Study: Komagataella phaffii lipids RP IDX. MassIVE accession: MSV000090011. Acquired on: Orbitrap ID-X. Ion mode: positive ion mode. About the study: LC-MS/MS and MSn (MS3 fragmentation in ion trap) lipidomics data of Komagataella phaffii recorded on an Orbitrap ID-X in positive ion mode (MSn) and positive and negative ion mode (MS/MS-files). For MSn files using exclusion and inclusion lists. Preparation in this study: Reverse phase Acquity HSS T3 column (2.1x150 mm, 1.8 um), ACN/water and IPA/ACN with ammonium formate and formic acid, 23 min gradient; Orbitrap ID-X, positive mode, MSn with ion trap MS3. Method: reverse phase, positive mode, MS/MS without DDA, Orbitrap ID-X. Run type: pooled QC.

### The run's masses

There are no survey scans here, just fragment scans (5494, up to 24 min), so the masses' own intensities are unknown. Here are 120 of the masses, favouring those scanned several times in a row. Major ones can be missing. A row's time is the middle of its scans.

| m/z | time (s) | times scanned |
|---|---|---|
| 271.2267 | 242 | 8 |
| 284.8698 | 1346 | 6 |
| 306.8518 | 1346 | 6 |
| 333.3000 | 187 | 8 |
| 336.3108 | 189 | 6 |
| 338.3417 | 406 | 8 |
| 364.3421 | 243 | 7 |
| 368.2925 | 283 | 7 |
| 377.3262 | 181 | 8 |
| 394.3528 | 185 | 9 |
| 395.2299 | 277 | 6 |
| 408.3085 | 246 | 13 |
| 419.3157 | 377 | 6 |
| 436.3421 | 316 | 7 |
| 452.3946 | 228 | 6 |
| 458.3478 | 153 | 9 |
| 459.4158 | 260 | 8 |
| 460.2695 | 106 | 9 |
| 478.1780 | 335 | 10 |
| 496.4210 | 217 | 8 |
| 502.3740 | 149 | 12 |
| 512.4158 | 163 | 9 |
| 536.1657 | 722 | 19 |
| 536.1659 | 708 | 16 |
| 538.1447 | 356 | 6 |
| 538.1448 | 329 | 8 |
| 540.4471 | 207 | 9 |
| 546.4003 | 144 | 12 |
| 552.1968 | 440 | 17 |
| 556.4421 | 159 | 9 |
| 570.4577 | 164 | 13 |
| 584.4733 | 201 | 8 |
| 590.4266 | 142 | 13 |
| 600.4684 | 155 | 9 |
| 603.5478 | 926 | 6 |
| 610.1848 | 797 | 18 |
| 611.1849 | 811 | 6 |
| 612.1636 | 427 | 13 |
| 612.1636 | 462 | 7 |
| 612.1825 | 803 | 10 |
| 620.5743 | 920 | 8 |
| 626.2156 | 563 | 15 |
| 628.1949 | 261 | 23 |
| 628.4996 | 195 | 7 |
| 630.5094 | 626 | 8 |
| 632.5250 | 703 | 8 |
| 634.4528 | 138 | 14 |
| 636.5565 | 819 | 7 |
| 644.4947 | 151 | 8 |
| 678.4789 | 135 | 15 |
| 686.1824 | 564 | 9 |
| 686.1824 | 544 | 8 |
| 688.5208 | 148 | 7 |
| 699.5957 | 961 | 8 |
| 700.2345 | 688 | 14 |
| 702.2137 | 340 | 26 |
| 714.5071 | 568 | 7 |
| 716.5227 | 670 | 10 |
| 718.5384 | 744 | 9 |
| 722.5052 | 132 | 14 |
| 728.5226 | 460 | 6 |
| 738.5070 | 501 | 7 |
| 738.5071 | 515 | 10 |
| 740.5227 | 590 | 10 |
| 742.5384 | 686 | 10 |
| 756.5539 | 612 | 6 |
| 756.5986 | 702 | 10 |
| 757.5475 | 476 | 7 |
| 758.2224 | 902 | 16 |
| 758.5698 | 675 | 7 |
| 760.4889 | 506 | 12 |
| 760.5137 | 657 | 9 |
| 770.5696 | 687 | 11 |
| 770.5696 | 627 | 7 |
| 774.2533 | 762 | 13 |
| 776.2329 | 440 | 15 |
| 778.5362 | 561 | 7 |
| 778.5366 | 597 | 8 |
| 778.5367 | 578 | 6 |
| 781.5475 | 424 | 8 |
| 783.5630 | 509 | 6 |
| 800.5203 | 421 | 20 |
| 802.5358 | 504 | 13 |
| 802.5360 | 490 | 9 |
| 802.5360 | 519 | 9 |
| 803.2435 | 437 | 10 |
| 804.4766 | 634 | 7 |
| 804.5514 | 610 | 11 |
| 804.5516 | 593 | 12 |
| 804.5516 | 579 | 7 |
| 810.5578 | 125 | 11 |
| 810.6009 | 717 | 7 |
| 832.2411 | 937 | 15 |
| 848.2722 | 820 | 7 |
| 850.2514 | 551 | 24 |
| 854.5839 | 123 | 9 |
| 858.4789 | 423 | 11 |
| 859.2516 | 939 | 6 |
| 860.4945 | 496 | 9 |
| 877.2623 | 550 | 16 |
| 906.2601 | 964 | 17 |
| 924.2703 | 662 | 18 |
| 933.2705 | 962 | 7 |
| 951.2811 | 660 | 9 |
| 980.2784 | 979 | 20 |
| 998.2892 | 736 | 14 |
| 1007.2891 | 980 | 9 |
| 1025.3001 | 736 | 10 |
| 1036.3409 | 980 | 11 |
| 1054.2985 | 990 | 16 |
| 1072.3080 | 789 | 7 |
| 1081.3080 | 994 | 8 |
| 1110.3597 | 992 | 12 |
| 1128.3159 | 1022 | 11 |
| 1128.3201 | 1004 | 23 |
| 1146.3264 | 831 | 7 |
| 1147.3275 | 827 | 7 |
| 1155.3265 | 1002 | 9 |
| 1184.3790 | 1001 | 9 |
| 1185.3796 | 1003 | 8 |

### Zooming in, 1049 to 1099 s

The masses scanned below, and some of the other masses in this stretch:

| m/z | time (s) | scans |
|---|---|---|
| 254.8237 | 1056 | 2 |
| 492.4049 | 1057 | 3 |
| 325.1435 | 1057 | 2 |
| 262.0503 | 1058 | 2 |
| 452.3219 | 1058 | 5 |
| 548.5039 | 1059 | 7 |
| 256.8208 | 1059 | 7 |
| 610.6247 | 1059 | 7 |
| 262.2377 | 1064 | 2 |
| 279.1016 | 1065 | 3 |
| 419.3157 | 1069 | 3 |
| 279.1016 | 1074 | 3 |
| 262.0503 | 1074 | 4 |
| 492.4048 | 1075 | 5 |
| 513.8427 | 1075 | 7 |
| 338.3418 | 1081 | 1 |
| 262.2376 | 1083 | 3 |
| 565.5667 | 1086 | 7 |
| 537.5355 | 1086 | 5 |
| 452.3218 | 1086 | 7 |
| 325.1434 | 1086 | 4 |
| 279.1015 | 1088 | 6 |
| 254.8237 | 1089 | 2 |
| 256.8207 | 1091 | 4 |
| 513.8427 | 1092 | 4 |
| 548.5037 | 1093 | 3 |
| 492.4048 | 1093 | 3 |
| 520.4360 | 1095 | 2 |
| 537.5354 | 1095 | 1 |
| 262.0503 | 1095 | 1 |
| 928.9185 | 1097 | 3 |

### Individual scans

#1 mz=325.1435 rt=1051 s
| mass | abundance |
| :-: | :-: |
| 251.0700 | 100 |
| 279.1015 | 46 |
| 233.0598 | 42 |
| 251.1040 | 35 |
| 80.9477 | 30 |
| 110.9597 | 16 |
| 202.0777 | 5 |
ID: Ion C20H21O4+, likely [M+H]+ of C20H20O4; structure open.
Assigned peaks:
  251.0700 C16H11O3+ (C4H10O lost)
  279.1015 C18H15O3+ (C2H6O lost)
Ranked candidates for C20H20O4 [M+H]+:
  diethyl 2-benzhydrylidenepropanedioate, CCOC(=O)C(C(=O)OCC)=C(c1ccccc1)c1ccccc1, p=7%
  diethyl (E)-2,3-diphenylbut-2-enedioate, CCOC(=O)C(=C(C(=O)OCC)c1ccccc1)c1ccccc1, p=4%
  none of these, p=89%

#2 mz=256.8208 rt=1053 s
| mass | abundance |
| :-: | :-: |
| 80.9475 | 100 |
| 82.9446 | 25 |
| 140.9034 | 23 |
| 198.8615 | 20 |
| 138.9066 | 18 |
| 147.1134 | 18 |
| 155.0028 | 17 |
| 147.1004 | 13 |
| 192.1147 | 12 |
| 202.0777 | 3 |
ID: Likely inorganic or metal-containing ion.

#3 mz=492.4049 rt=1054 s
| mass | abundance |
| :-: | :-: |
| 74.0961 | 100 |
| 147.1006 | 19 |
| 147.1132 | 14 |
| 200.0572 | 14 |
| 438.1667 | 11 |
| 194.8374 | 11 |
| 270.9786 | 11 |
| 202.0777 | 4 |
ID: Fragments with one fitting formula: 74.0961 C4H12N+. Ranked ion formulas (unconfirmed): C30H54NO4+ 0.34. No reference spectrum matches.

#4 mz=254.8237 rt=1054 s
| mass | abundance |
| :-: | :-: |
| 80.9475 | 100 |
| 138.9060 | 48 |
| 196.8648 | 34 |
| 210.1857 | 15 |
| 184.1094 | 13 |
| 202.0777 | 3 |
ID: Likely salt cluster ion: Cl4Na5+.

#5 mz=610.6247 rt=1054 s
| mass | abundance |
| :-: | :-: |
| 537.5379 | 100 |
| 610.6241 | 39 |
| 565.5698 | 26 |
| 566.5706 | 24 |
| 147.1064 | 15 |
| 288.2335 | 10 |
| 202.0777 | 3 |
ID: Likely inorganic or metal-containing ion.

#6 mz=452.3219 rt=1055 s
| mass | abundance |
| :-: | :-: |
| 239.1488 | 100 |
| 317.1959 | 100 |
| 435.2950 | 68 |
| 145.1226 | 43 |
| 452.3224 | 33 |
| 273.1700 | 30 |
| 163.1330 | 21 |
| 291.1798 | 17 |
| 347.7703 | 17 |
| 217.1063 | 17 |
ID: [M+NH4]+ of C22H42O8; best candidate, uncertain: Bis[2-(2-butoxyethoxy)ethyl] hexandioate, CCCCOCCOCCOC(=O)CCCCC(=O)OCCOCCOCCCC.
Assigned peaks:
  145.1226 C8H17O2+
  163.1330 C8H19O3+
  217.1063 C10H17O5+
  239.1488 C10H23O6+
  291.1798 C14H27O6+
  435.2950 C22H43O8+ (NH3 lost)
  452.3224 C22H46NO8+ precursor
Ranked candidates for C22H42O8 [M+NH4]+:
  Bis[2-(2-butoxyethoxy)ethyl] hexandioate, CCCCOCCOCCOC(=O)CCCCC(=O)OCCOCCOCCCC, p=61%
  bis[2-[2-(2-methylpropoxy)ethoxy]ethyl] hexanedioate, CC(C)COCCOCCOC(=O)CCCCC(=O)OCCOCCOCC(C)C, p=5%
  bis[2-(2-butoxyethoxy)ethyl] 2-propylpropanedioate, CCCCOCCOCCOC(=O)C(CCC)C(=O)OCCOCCOCCCC, p=4%
  none of these, p=30%

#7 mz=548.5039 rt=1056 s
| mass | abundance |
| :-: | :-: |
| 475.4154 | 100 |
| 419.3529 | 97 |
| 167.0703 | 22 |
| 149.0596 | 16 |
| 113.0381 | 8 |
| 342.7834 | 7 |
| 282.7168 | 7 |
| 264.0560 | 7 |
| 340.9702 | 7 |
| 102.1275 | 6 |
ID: Ion formula C35H66NO3+; adduct and structure open.

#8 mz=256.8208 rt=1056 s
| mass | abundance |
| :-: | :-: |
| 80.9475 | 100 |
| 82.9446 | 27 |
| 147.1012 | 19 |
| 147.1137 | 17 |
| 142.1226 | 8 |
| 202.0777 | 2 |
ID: Likely inorganic or metal-containing ion. A better scan would help confirm this.

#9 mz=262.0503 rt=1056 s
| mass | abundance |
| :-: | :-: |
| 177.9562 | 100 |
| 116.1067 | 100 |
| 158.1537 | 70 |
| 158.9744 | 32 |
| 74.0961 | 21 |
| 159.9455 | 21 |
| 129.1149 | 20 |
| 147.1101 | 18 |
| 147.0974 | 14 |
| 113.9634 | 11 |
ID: No confident formula. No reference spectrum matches.

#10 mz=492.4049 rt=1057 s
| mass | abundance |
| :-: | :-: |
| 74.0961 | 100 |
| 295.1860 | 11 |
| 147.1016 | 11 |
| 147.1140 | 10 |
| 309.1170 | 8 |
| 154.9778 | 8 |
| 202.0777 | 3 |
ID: Ranked ion formulas (unconfirmed): C30H54NO4+ 0.56. If right, neutral C30H53NO4, [M+H]+. Under C30H54NO4+: assigned ions: 147.1016 C7H15O3+, 74.0961 C4H12N+. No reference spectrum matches.

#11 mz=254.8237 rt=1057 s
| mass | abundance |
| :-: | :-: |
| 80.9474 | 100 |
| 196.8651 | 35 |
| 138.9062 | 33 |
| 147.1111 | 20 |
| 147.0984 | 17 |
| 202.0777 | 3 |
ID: Likely salt cluster ion: Cl4Na5+.

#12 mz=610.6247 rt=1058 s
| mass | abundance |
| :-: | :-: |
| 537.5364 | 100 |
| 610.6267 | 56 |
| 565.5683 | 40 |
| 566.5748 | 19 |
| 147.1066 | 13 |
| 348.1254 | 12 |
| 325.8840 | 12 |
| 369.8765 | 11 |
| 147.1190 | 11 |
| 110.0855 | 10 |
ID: Likely inorganic or metal-containing ion.

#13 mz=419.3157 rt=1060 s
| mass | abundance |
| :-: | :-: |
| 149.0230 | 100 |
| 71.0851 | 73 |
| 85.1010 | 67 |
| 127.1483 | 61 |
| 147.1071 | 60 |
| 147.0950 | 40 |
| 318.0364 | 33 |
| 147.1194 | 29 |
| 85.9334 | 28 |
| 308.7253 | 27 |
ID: Ion C26H43O4+, likely [M+H]+ of C26H42O4; structure open. Class: Benzene and substituted derivatives.
Assigned peaks:
  71.0851 C5H11+
  85.1010 C6H13+
  127.1483 C9H19+
  149.0230 C8H5O3+
Ranked candidates for C26H42O4 [M+H]+:
  Diisononyl phthalate, CC(C)CCCCCCOC(=O)c1ccccc1C(=O)OCCCCCCC(C)C, p=21%
  Maxacalcitol, C=C1C(=CC=C2CCCC3(C)C2CCC3C(C)OCCC(C)(C)O)CC(O)CC1O, p=6%
  Bis(3,5,5-trimethylhexyl) phthalate, CC(CCOC(=O)c1ccccc1C(=O)OCCC(C)CC(C)(C)C)CC(C)(C)C, p=5%
  bis(2-methyloctyl) benzene-1,2-dicarboxylate, CCCCCCC(C)COC(=O)c1ccccc1C(=O)OCC(C)CCCCCC, p=4%
  bis(4,5-dimethylheptyl) benzene-1,2-dicarboxylate, CCC(C)C(C)CCCOC(=O)c1ccccc1C(=O)OCCCC(C)C(C)CC, p=4%
  none of these, p=60%

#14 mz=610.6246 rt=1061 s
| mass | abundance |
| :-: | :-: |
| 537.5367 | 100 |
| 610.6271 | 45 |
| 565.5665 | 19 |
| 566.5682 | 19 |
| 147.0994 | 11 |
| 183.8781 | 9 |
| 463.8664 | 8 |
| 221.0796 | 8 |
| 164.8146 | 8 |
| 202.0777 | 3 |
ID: Likely inorganic or metal-containing ion.

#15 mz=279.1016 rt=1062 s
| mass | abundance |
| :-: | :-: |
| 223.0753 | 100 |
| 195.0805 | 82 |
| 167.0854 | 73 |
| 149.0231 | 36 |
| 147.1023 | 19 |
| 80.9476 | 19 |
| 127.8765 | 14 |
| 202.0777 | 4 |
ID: Ion formula C18H15O3+; adduct and structure open.
Assigned peaks:
  149.0231 C8H5O3+
  167.0854 C13H11+
  195.0805 C14H11O+ (C4H4O2 lost)
  223.0753 C15H11O2+ (C3H4O lost)

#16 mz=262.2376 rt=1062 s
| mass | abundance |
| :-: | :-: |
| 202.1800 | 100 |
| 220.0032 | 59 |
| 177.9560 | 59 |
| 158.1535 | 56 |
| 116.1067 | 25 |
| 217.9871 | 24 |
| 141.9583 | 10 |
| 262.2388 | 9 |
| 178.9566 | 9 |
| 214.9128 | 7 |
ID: Ion C14H32NO3+, likely [M+H]+ of C14H31NO3; structure open.
Assigned peaks:
  116.1067 C6H14NO+
  158.1535 C9H20NO+
  202.1800 C11H24NO2+ (C3H8O lost)
  262.2388 C14H32NO3+ precursor

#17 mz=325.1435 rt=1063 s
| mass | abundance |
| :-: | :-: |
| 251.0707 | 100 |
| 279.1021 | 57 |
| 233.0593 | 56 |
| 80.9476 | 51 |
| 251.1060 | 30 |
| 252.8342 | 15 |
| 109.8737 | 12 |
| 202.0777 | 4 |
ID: Ion C20H21O4+, likely [M+H]+ of C20H20O4; structure open.

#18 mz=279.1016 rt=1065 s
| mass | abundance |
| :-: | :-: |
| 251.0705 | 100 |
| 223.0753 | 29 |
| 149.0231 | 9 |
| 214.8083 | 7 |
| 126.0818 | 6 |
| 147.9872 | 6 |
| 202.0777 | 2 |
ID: Ion formula C18H15O3+; adduct and structure open.
Assigned peaks:
  149.0231 C8H5O3+
  223.0753 C15H11O2+ (C3H4O lost)
  251.0705 C16H11O3+ (C2H4 lost)

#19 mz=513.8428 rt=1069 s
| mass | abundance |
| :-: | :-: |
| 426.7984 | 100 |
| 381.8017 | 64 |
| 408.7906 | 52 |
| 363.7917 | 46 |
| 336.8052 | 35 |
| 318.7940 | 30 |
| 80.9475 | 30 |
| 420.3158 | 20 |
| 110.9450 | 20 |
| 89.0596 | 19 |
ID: Likely inorganic or metal-containing ion.

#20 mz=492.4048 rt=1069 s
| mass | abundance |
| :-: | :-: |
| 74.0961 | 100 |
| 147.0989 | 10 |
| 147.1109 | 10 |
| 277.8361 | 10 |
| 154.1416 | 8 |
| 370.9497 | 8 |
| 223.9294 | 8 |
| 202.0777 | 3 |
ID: Fragments with one fitting formula: 74.0961 C4H12N+. Ranked ion formulas (unconfirmed): C30H54NO4+ 0.45. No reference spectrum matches.

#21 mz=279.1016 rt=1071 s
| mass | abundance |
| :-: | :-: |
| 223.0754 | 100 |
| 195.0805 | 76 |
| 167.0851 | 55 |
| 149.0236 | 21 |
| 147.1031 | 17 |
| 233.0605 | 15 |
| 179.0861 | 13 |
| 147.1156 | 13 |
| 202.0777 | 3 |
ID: Ion formula C18H15O3+; adduct and structure open.
Assigned peaks:
  149.0236 C8H5O3+
  167.0851 C13H11+
  179.0861 C14H11+
  195.0805 C14H11O+ (C4H4O2 lost)
  223.0754 C15H11O2+ (C3H4O lost)
Ranked candidates for C18H14O3 [M+H]+:
  2-ethoxy-3-phenylnaphthalene-1,4-dione, CCOC1=C(c2ccccc2)C(=O)c2ccccc2C1=O, p=25%
  none of these, p=75%

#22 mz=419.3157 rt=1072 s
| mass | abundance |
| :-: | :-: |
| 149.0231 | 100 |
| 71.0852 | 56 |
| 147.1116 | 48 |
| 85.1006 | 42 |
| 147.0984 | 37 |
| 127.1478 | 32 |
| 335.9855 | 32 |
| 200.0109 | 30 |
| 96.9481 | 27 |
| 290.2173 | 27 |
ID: Ion C26H43O4+, likely [M+H]+ of C26H42O4; structure open. Class: Benzene and substituted derivatives.
Assigned peaks:
  71.0852 C5H11+
  85.1006 C6H13+
  127.1478 C9H19+
  149.0231 C8H5O3+
Ranked candidates for C26H42O4 [M+H]+:
  Bis(3,5,5-trimethylhexyl) phthalate, CC(CCOC(=O)c1ccccc1C(=O)OCCC(C)CC(C)(C)C)CC(C)(C)C, p=10%
  Diisononyl phthalate, CC(C)CCCCCCOC(=O)c1ccccc1C(=O)OCCCCCCC(C)C, p=5%
  Octyl decyl phthalate, CCCCCCCCCCOC(=O)c1ccccc1C(=O)OCCCCCCCC, p=4%
  bis(2-methyloctyl) benzene-1,2-dicarboxylate, CCCCCCC(C)COC(=O)c1ccccc1C(=O)OCC(C)CCCCCC, p=3%
  none of these, p=78%

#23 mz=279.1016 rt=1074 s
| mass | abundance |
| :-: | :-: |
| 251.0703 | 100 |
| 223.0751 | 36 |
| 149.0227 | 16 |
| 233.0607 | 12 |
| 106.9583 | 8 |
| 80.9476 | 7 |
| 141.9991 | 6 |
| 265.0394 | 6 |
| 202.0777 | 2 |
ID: Ion formula probably C18H15O3+.
Assigned peaks:
  149.0227 C8H5O3+
  223.0751 C15H11O2+ (C3H4O lost)
  251.0703 C16H11O3+ (C2H4 lost)

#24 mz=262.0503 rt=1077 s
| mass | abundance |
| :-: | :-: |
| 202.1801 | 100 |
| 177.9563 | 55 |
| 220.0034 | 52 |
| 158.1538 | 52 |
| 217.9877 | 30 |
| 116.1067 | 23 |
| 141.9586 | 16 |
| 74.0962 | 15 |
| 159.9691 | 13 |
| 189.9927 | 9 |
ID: Precursor loses C3H6 to 220.0034. No confident formula. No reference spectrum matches.

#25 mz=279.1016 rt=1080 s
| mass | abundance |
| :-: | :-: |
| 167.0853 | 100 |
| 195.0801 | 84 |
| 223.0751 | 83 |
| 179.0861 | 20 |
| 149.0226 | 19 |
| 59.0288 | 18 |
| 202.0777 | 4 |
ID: Ion formula C18H15O3+; adduct and structure open.
Assigned peaks:
  149.0226 C8H5O3+
  167.0853 C13H11+
  179.0861 C14H11+
  195.0801 C14H11O+ (C4H4O2 lost)
  223.0751 C15H11O2+ (C3H4O lost)

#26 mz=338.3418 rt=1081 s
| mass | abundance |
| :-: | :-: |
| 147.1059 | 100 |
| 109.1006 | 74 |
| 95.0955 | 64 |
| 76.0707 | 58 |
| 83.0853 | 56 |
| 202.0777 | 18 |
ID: Fragments with one fitting formula: 109.1006 C8H13+, 83.0853 C6H11+. No confident formula. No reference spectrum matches.

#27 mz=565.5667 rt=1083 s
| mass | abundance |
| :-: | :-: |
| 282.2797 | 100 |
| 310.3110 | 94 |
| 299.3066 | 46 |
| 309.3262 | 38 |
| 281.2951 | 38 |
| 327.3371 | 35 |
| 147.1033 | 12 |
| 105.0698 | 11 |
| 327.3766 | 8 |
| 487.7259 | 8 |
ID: Ion formula C36H73N2O2+; adduct and structure open.

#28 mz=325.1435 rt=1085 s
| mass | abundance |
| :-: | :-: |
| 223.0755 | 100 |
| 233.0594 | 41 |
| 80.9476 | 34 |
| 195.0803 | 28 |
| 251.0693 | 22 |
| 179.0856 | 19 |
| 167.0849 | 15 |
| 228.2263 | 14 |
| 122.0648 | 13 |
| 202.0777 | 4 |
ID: Ion C20H21O4+, likely [M+H]+ of C20H20O4; structure open.
Assigned peaks:
  167.0849 C13H11+
  179.0856 C14H11+
  195.0803 C14H11O+
  223.0755 C15H11O2+
  251.0693 C16H11O3+ (C4H10O lost)
Ranked candidates for C20H20O4 [M+H]+:
  diethyl (E)-2,3-diphenylbut-2-enedioate, CCOC(=O)C(=C(C(=O)OCC)c1ccccc1)c1ccccc1, p=17%
  none of these, p=83%

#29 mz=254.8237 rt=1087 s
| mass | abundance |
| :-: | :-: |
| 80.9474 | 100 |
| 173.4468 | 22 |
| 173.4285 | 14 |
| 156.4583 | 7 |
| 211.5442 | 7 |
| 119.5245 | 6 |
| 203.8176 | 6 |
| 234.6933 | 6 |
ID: Likely salt cluster ion: Cl4Na5+. A better scan would help confirm this.

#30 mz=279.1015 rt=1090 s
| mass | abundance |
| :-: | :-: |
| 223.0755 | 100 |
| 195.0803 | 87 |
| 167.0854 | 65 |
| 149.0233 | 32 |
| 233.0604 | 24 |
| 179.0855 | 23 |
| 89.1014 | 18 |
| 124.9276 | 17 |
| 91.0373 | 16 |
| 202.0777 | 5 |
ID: Ion formula C18H15O3+; adduct and structure open.
Assigned peaks:
  149.0233 C8H5O3+
  167.0854 C13H11+
  179.0855 C14H11+
  195.0803 C14H11O+ (C4H4O2 lost)
  223.0755 C15H11O2+ (C3H4O lost)

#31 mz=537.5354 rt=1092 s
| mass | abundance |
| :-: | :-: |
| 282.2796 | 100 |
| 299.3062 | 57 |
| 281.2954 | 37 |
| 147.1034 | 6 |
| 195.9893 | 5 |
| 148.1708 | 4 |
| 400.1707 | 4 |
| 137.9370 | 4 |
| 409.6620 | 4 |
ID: Ion formula C34H69N2O2+; adduct and structure open.

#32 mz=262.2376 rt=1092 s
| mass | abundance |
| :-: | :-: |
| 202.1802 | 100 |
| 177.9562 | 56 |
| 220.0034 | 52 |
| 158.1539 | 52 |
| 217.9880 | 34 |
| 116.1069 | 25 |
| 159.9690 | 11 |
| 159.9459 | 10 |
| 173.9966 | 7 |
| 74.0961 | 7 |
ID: Ion C14H32NO3+, likely [M+H]+ of C14H31NO3; structure open.
Assigned peaks:
  74.0961 C4H12N+
  116.1069 C6H14NO+
  158.1539 C9H20NO+
  202.1802 C11H24NO2+ (C3H8O lost)

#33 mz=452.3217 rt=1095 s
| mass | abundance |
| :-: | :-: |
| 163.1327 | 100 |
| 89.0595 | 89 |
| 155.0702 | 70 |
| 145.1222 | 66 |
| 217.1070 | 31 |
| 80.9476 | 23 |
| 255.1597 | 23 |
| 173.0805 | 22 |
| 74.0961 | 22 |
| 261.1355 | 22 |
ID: Ion formula C22H46NO8+; adduct and structure open.
Assigned peaks:
  89.0595 C4H9O2+
  145.1222 C8H17O2+
  155.0702 C8H11O3+
  163.1327 C8H19O3+
  173.0805 C8H13O4+
  217.1070 C10H17O5+

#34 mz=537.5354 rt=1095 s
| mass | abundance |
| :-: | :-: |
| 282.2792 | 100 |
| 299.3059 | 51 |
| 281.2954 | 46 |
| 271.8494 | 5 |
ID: [M+H]+ of C34H68N2O2; probably N-[2-(hexadecanoylamino)ethyl]hexadecanamide, CCCCCCCCCCCCCCCC(=O)NCCNC(=O)CCCCCCCCCCCCCCC or a near isomer. Class: Fatty Acyls.
Assigned peaks:
  281.2954 C18H37N2+
  282.2792 C18H36NO+
  299.3059 C18H39N2O+

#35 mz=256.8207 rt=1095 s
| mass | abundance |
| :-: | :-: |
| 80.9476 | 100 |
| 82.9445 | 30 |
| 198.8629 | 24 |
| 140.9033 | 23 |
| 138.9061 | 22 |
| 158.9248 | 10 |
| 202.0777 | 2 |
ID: Likely inorganic or metal-containing ion.

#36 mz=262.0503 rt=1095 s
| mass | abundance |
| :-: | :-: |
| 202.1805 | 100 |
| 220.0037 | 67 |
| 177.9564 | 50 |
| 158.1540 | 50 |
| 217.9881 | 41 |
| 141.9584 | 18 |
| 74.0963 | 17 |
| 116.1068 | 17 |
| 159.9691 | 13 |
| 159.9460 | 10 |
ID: Precursor loses C3H6 to 220.0037. No confident formula. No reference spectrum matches.

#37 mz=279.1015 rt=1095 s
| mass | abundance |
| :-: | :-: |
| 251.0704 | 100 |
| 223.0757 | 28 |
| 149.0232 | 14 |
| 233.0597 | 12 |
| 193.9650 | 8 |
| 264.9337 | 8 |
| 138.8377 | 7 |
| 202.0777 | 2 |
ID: Ion formula probably C18H15O3+.
Assigned peaks:
  149.0232 C8H5O3+
  223.0757 C15H11O2+ (C3H4O lost)
  233.0597 C16H9O2+ (C2H6O lost)
  251.0704 C16H11O3+ (C2H4 lost)

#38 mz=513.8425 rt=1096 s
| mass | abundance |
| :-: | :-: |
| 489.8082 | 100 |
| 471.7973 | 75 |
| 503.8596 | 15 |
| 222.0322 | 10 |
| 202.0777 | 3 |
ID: Likely inorganic or metal-containing ion.

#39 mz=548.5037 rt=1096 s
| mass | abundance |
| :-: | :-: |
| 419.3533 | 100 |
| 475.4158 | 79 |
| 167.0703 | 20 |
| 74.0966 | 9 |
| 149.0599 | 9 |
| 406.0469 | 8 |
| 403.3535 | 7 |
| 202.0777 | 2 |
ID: Ion formula C35H66NO3+; adduct and structure open.

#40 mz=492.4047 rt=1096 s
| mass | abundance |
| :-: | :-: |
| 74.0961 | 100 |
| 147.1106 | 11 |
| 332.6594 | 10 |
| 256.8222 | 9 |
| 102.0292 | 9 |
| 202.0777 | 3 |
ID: Fragments with one fitting formula: 74.0961 C4H12N+. Ranked ion formulas (unconfirmed): C30H54NO4+ 0.48. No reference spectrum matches.

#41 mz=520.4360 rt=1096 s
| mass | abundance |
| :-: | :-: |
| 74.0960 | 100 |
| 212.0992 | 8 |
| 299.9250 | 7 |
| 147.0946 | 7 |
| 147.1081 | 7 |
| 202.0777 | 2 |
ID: Fragments with one fitting formula: 74.0960 C4H12N+. Ranked ion formulas (unconfirmed): C32H58NO4+ 0.50. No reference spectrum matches.

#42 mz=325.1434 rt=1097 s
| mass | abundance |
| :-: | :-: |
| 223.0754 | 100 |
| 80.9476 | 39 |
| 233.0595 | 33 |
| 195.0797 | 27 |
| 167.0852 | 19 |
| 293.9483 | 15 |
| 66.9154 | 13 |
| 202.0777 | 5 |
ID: Ion formula probably C20H21O4+.
Assigned peaks:
  167.0852 C13H11+
  195.0797 C14H11O+
  223.0754 C15H11O2+
Ranked candidates for C20H20O4 [M+H]+:
  butyl 2-(11-oxo-6H-benzo[c][1]benzoxepin-2-yl)acetate, CCCCOC(=O)Cc1ccc2c(c1)C(=O)c1ccccc1CO2, p=11%
  none of these, p=89%

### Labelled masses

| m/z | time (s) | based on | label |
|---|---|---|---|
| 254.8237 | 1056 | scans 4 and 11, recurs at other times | probably a salt cluster ion (perhaps background, or a peak's tail) |
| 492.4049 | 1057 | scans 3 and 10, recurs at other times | no label (perhaps background, or a peak's tail) |
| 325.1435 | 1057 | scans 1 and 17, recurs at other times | probably C20H20O4 [M+H]+ (perhaps background, or a peak's tail) |
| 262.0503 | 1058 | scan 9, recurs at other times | no label (perhaps background, or a peak's tail) |
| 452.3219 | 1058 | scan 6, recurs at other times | tentatively Bis[2-(2-butoxyethoxy)ethyl] hexandioate, C22H42O8 [M+NH4]+, usually a lab contaminant (perhaps background, or a peak's tail) |
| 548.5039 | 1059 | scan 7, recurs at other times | probably C35H66NO3+ (perhaps background, or a peak's tail) |
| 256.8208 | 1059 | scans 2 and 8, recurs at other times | probably an inorganic or metal-containing ion (perhaps background, or a peak's tail) |
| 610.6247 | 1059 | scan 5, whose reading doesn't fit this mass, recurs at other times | no label (perhaps background, or a peak's tail) |
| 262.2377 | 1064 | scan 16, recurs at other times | probably C14H31NO3 [M+H]+ (perhaps background, or a peak's tail) |
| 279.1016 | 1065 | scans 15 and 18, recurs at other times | C18H15O3+ (perhaps background, or a peak's tail) |
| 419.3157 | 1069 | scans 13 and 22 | probably C26H42O4 [M+H]+ |
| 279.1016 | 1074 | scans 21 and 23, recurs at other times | C18H15O3+ (perhaps background, or a peak's tail) |
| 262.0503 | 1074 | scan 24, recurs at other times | no label (perhaps background, or a peak's tail) |
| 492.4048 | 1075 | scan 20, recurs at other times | no label (perhaps background, or a peak's tail) |
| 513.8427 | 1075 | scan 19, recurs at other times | probably an inorganic or metal-containing ion (perhaps background, or a peak's tail) |
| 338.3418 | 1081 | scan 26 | no label |
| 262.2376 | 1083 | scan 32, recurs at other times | probably C14H31NO3 [M+H]+ (perhaps background, or a peak's tail) |
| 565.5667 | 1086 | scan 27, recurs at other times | probably C36H73N2O2+ (perhaps background, or a peak's tail) |
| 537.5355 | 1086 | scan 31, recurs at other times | probably C34H69N2O2+ (perhaps background, or a peak's tail) |
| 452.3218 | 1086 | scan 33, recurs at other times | C22H46NO8+ (perhaps background, or a peak's tail) |
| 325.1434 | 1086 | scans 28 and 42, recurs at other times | probably C20H20O4 [M+H]+ (perhaps background, or a peak's tail) |
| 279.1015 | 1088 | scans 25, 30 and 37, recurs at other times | C18H15O3+ (perhaps background, or a peak's tail) |
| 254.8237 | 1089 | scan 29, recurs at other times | probably a salt cluster ion (perhaps background, or a peak's tail) |
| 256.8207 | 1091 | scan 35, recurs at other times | probably an inorganic or metal-containing ion (perhaps background, or a peak's tail) |
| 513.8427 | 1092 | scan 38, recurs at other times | probably an inorganic or metal-containing ion (perhaps background, or a peak's tail) |
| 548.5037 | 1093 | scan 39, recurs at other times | probably C35H66NO3+ (perhaps background, or a peak's tail) |
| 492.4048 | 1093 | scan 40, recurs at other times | no label (perhaps background, or a peak's tail) |
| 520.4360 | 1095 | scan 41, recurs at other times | no label (perhaps background, or a peak's tail) |
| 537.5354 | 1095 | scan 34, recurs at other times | likely N-[2-(hexadecanoylamino)ethyl]hexadecanamide or an isomer, C34H68N2O2 [M+H]+, usually a lab contaminant (perhaps background, or a peak's tail) |
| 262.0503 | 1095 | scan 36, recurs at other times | no label (perhaps background, or a peak's tail) |
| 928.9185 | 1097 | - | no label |